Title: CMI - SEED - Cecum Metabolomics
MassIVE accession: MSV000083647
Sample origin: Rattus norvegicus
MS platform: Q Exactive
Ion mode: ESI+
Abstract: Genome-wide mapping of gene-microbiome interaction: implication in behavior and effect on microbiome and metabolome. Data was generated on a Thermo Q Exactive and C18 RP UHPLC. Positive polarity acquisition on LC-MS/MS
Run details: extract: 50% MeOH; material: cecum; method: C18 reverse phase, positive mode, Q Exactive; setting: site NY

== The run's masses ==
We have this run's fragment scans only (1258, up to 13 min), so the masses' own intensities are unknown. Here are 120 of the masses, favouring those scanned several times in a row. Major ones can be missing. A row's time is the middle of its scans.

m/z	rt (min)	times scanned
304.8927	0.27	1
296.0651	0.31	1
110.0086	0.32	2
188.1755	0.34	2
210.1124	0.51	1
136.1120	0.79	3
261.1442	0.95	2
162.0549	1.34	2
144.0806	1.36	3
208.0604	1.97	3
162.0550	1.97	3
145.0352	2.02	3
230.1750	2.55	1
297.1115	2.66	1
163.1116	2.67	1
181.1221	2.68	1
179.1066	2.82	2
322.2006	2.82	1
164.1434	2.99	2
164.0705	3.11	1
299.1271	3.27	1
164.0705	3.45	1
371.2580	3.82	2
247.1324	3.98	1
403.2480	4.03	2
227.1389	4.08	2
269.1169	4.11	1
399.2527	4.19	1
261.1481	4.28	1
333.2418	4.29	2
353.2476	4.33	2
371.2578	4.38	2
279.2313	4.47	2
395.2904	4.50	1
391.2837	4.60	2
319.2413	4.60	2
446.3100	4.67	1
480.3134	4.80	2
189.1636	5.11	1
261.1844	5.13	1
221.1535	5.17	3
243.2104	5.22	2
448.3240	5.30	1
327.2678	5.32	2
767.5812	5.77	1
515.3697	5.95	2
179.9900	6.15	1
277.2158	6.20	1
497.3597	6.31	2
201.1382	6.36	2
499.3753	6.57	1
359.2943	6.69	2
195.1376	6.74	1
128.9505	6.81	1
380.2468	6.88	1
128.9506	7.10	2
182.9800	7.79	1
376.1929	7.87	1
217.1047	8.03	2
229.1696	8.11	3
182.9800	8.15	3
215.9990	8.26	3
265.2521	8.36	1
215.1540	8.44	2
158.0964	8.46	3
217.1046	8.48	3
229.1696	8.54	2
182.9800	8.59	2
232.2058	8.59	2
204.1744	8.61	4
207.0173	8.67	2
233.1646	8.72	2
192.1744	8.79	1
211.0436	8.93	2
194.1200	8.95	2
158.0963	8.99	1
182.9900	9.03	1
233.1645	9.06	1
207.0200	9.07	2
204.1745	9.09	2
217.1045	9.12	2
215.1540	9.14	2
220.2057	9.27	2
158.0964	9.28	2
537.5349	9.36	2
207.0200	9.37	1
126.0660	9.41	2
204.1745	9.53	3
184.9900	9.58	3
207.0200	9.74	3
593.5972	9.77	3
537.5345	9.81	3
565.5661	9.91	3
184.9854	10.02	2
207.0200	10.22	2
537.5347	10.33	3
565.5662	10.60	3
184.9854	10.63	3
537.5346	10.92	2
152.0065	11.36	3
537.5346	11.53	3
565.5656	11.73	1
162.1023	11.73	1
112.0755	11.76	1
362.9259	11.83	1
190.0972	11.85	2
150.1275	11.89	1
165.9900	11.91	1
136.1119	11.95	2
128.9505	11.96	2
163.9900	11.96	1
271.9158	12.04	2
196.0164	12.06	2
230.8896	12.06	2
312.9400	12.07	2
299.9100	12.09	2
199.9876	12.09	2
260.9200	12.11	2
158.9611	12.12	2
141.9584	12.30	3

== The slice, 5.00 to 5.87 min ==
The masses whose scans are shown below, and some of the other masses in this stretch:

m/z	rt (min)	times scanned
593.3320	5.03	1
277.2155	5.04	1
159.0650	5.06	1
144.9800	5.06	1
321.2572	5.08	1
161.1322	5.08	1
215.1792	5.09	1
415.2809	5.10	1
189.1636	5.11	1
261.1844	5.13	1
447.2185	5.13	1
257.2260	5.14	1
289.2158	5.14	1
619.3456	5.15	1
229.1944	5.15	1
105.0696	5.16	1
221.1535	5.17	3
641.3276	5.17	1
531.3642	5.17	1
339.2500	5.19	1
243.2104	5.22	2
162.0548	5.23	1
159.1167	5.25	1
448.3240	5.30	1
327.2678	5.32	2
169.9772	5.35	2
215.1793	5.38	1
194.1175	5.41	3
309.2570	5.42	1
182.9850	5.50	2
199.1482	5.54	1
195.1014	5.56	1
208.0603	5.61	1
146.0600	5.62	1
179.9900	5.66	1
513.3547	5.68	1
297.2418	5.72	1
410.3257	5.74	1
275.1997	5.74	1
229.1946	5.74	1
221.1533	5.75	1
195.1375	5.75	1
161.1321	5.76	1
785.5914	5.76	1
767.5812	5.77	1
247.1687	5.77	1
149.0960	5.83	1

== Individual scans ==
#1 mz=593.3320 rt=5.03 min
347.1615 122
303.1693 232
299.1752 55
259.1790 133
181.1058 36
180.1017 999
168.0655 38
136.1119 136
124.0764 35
[M+H]+ of C33H44N4O6; best candidate, uncertain: Urobilinogen, CCC1=C(C)C(Cc2[nH]c(Cc3[nH]c(CC4NC(=O)C(C)=C4CC)c(C)c3CCC(=O)O)c(CCC(=O)O)c2C)NC1=O. Estimated probability 0.61. Class: Tetrapyrroles and derivatives.
Peak assignments:
  m/z 347.1615 C21H21N3O2+•
  m/z 303.1693 C17H23N2O3+
  m/z 299.1752 C18H23N2O2+
  m/z 180.1017 C10H14NO2+
  m/z 136.1119 C9H14N+
Candidates for C33H44N4O6 [M+H]+, with the chance of each:
  Urobilinogen, CCC1=C(C)C(Cc2[nH]c(Cc3[nH]c(CC4NC(=O)C(C)=C4CC)c(C)c3CCC(=O)O)c(CCC(=O)O)c2C)NC1=O 61%
  CCC1=C(C)C(Cc2[nH]c(Cc3[nH]c(CC4NC(=O)C(CC)=C4C)c(C)c3CCC(=O)O)c(CCC(=O)O)c2C)NC1=O 8%
  not listed 31%

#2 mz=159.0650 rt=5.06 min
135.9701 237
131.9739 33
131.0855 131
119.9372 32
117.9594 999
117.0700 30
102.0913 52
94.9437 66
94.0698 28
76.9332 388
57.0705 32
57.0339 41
Reads as inorganic or metal-containing ion. Estimated probability 0.80.

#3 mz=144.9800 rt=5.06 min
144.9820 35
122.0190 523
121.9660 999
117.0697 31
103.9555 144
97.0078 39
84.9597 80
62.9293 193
Reads as inorganic or metal-containing ion. Estimated probability 0.80.

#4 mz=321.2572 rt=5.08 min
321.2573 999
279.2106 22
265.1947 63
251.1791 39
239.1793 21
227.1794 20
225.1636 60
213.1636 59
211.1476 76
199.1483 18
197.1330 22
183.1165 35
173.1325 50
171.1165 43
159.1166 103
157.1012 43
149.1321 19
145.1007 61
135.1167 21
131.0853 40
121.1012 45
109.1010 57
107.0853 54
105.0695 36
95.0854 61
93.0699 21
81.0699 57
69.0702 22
Tentative composition C24H33+. A better scan would help confirm this. Estimated probability 0.85.
Peak assignments:
  m/z 321.2573 C24H33+ precursor
  m/z 279.2106 C21H27+
  m/z 265.1947 C20H25+
  m/z 251.1791 C19H23+
  m/z 239.1793 C18H23+
  m/z 227.1794 C17H23+
  m/z 225.1636 C17H21+
  m/z 213.1636 C16H21+
  m/z 211.1476 C16H19+
  m/z 199.1483 C15H19+
  m/z 197.1330 C15H17+
  m/z 183.1165 C14H15+
  m/z 173.1325 C13H17+
  m/z 171.1165 C13H15+
  m/z 159.1166 C12H15+
  m/z 157.1012 C12H13+
  m/z 149.1321 C11H17+
  m/z 145.1007 C11H13+
  m/z 135.1167 C10H15+
  m/z 131.0853 C10H11+
  m/z 121.1012 C9H13+
  m/z 109.1010 C8H13+
  m/z 107.0853 C8H11+
  m/z 105.0695 C8H9+
  m/z 95.0854 C7H11+
  m/z 93.0699 C7H9+
  m/z 81.0699 C6H9+
  m/z 69.0702 C5H9+
Candidates for C24H36O2 [M+H-2H2O]+, with the chance of each:
  CC12CCC(O)CC1=CC(O)C1C2CCC2(C)C(C3=CCCC3)CCC12 26%
  CC#CC(C)(O)C1CCC2C3CC=C4CC(O)CCC4(C)C3CCC21C 5%
  CC12CCC(C3=CCCC3)CC1=CC(O)C1C2CCC2(C)C(O)CCC12 5%
  C=CCC1(O)CC2C3CC=C4CC(O)CCC4(C)C3CCC2(C)C1=CC 3%
  not listed 61%

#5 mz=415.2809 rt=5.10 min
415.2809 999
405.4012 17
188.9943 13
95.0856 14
Tentative composition C24H40NaO4+.

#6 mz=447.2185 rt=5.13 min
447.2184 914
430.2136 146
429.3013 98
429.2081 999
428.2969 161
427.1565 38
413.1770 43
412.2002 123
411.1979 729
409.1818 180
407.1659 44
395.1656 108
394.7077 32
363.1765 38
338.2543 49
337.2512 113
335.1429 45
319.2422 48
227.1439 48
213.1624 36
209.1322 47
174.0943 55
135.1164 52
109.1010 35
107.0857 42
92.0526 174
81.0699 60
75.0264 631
Mass differences fit H2O to 429.2081, 2 H2O to 411.1979. Low-mass fragments fit 135.1164 C10H15+, 81.0699 C6H9+. No formula scored well. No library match.

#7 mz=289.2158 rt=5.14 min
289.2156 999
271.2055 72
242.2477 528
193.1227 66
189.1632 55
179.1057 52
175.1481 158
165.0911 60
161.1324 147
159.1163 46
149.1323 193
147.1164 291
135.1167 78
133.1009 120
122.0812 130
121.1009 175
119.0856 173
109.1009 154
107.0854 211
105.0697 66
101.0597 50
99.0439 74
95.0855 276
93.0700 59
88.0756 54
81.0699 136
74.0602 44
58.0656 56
The ion is C19H29O2+. Estimated probability 1.00.
Peak assignments:
  m/z 289.2156 C19H29O2+ precursor
  m/z 271.2055 C19H27O+
  m/z 193.1227 C12H17O2+
  m/z 189.1632 C14H21+
  m/z 179.1057 C11H15O2+
  m/z 175.1481 C13H19+
  m/z 165.0911 C10H13O2+
  m/z 161.1324 C12H17+
  m/z 159.1163 C12H15+
  m/z 149.1323 C11H17+
  m/z 147.1164 C11H15+
  m/z 135.1167 C10H15+
  m/z 133.1009 C10H13+
  m/z 121.1009 C9H13+
  m/z 119.0856 C9H11+
  m/z 109.1009 C8H13+
  m/z 107.0854 C8H11+
  m/z 105.0697 C8H9+
  m/z 101.0597 C5H9O2+
  m/z 99.0439 C5H7O2+
  m/z 95.0855 C7H11+
  m/z 93.0700 C7H9+
  m/z 81.0699 C6H9+

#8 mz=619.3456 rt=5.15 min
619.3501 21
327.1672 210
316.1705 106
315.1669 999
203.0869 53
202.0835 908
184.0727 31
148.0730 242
Likely Stercobilinogen, CCC1C(=O)NC(Cc2[nH]c(Cc3[nH]c(CC4NC(=O)C(C)C4CC)c(C)c3CCC(=O)O)c(CCC(=O)O)c2C)C1C (C33H48N4O6, [M+Na]+). Estimated probability 0.77.
Peak assignments:
  m/z 619.3501 C33H48N4NaO6+ precursor
  m/z 202.0835 C10H13NNaO2+
  m/z 148.0730 C7H11NNaO+
Candidates for C33H48N4O6 [M+Na]+, with the chance of each:
  Stercobilinogen, CCC1C(=O)NC(Cc2[nH]c(Cc3[nH]c(CC4NC(=O)C(C)C4CC)c(C)c3CCC(=O)O)c(CCC(=O)O)c2C)C1C 77%
  not listed 23%

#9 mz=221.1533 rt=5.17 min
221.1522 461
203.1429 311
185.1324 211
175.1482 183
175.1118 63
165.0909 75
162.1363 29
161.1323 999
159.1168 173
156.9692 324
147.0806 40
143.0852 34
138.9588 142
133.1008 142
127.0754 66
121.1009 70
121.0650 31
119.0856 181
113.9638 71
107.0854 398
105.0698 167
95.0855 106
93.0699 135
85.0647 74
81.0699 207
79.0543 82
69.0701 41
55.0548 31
C14H21O2+; most likely C14H20O2 as [M+H]+. No structure assigned. Estimated probability 0.86.
Peak assignments:
  m/z 221.1522 C14H21O2+ precursor
  m/z 203.1429 C14H19O+
  m/z 185.1324 C14H17+
  m/z 175.1482 C13H19+
  m/z 175.1118 C12H15O+
  m/z 165.0909 C10H13O2+
  m/z 161.1323 C12H17+
  m/z 159.1168 C12H15+
  m/z 133.1008 C10H13+
  m/z 127.0754 C7H11O2+
  m/z 121.1009 C9H13+
  m/z 119.0856 C9H11+
  m/z 107.0854 C8H11+
  m/z 105.0698 C8H9+
  m/z 95.0855 C7H11+
  m/z 93.0699 C7H9+
  m/z 85.0647 C5H9O+
  m/z 81.0699 C6H9+
  m/z 79.0543 C6H7+
  m/z 69.0701 C5H9+

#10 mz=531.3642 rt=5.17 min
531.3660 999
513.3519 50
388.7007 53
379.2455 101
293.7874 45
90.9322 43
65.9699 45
Tentative composition C30H52NaO6+.

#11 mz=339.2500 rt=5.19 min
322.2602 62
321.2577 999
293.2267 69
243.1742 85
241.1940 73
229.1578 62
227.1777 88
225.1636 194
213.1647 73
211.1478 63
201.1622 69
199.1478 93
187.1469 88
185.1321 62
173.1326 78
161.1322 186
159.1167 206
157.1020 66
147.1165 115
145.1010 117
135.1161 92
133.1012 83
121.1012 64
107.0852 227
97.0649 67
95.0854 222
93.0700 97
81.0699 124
Tentative composition C18H36NaO4+. The call may need more than this one scan. Estimated probability 0.56.
Peak assignments:
  m/z 173.1326 C13H17+
  m/z 161.1322 C12H17+
  m/z 159.1167 C12H15+
  m/z 147.1165 C11H15+
  m/z 145.1010 C11H13+
  m/z 135.1161 C10H15+
  m/z 133.1012 C10H13+
  m/z 121.1012 C9H13+
  m/z 107.0852 C8H11+
  m/z 97.0649 C6H9O+
  m/z 95.0854 C7H11+
  m/z 93.0700 C7H9+
  m/z 81.0699 C6H9+
Candidates for C18H36O4 [M+Na]+, with the chance of each:
  9,10-Dihydroxystearic acid, CCCCCCCCC(O)C(O)CCCCCCCC(=O)O 11%
  not listed 89%

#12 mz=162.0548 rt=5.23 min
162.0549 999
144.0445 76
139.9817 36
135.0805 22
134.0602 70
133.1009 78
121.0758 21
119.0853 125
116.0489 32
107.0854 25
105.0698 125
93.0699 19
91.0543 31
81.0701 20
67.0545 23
C9H8NO2+; most likely C9H7NO2 as [M+H]+. No structure assigned.

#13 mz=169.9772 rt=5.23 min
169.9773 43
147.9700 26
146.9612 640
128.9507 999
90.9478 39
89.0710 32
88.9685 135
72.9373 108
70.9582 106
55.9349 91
Reads as inorganic or metal-containing ion. Estimated probability 0.80.

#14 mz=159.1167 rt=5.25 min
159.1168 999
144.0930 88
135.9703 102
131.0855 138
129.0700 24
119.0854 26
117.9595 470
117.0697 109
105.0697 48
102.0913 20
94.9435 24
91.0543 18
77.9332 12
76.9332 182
The ion is C12H15+. A better scan would help confirm this.

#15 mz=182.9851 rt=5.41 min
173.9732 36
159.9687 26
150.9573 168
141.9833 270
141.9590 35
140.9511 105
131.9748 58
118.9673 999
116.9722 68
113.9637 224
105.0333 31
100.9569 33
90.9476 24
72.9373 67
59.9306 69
Reads as inorganic or metal-containing ion. Estimated probability 0.80.

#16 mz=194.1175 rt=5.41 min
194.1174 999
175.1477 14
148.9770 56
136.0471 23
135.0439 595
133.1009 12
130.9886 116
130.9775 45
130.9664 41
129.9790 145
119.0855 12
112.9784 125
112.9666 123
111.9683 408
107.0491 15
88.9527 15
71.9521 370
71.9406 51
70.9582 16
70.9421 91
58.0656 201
C11H16NO2+; most likely C11H16NO2 as [M]+. No structure assigned.

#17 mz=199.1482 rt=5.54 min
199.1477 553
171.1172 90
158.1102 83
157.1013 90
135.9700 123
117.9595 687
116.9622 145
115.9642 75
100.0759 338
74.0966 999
The ion is C15H19+. A better scan would help confirm this. Much of the strong signal is not assigned to this ion.

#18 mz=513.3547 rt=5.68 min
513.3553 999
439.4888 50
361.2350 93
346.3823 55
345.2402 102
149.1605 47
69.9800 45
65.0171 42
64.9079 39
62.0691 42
C30H50NaO5+; most likely C30H50O5 as [M+Na]+. No structure assigned.

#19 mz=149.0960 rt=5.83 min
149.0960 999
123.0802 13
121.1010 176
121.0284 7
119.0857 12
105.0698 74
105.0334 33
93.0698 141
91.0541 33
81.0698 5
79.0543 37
The ion is C10H13O+. Estimated probability 1.00.
Peak assignments:
  m/z 149.0960 C10H13O+ precursor
  m/z 123.0802 C8H11O+
  m/z 121.1010 C9H13+
  m/z 119.0857 C9H11+
  m/z 105.0698 C8H9+
  m/z 105.0334 C7H5O+
  m/z 93.0698 C7H9+
  m/z 91.0541 C7H7+
  m/z 79.0543 C6H7+

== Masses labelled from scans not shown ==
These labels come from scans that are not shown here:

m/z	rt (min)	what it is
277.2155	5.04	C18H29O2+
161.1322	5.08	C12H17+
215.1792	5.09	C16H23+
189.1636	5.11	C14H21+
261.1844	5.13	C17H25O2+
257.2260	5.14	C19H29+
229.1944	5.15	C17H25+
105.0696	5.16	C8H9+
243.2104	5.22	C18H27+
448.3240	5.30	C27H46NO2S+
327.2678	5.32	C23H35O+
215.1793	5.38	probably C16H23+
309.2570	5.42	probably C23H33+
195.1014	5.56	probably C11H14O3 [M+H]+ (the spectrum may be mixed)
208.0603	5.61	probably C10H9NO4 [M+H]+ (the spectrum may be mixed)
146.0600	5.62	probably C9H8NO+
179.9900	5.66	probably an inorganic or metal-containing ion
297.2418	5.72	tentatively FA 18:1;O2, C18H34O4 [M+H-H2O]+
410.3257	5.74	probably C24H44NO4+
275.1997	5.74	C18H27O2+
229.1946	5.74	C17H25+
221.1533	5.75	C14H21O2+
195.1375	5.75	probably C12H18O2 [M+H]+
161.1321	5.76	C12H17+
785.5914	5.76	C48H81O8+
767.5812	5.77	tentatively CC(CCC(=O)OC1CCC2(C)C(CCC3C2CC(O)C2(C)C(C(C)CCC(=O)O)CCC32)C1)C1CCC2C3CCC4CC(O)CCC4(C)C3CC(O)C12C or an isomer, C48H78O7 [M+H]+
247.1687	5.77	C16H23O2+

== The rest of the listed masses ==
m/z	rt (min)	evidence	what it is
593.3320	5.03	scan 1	tentatively Urobilinogen, C33H44N4O6 [M+H]+
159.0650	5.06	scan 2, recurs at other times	probably an inorganic or metal-containing ion (perhaps background, or a peak's tail)
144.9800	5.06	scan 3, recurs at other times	probably an inorganic or metal-containing ion (perhaps background, or a peak's tail)
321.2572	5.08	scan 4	tentatively C24H33+
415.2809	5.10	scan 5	tentatively C24H40NaO4+
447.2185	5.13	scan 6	unknown
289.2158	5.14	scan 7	C19H29O2+
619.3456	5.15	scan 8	likely Stercobilinogen, C33H48N4O6 [M+Na]+
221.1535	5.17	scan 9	probably C14H20O2 [M+H]+
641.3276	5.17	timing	probably [M+2Na-H]+ of the molecule that gives 619.3456 (likely Stercobilinogen)
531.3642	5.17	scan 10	tentatively C30H52NaO6+
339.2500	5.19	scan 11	tentatively C18H36NaO4+
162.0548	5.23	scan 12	probably C9H7NO2 [M+H]+
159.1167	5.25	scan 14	probably C12H15+
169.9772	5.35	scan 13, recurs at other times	probably an inorganic or metal-containing ion (perhaps background, or a peak's tail)
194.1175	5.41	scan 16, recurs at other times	probably C11H16NO2 [M]+ (perhaps background, or a peak's tail)
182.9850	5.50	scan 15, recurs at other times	probably an inorganic or metal-containing ion (perhaps background, or a peak's tail)
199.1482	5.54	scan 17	probably C15H19+ (the spectrum may be mixed)
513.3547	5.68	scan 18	probably C30H50O5 [M+Na]+
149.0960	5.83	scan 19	C10H13O+

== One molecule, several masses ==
- At 5.15 min, 2 masses probably come from one molecule, likely Stercobilinogen (C33H48N4O6): 619.3456 [M+Na]+ and 641.3276 [M+2Na-H]+.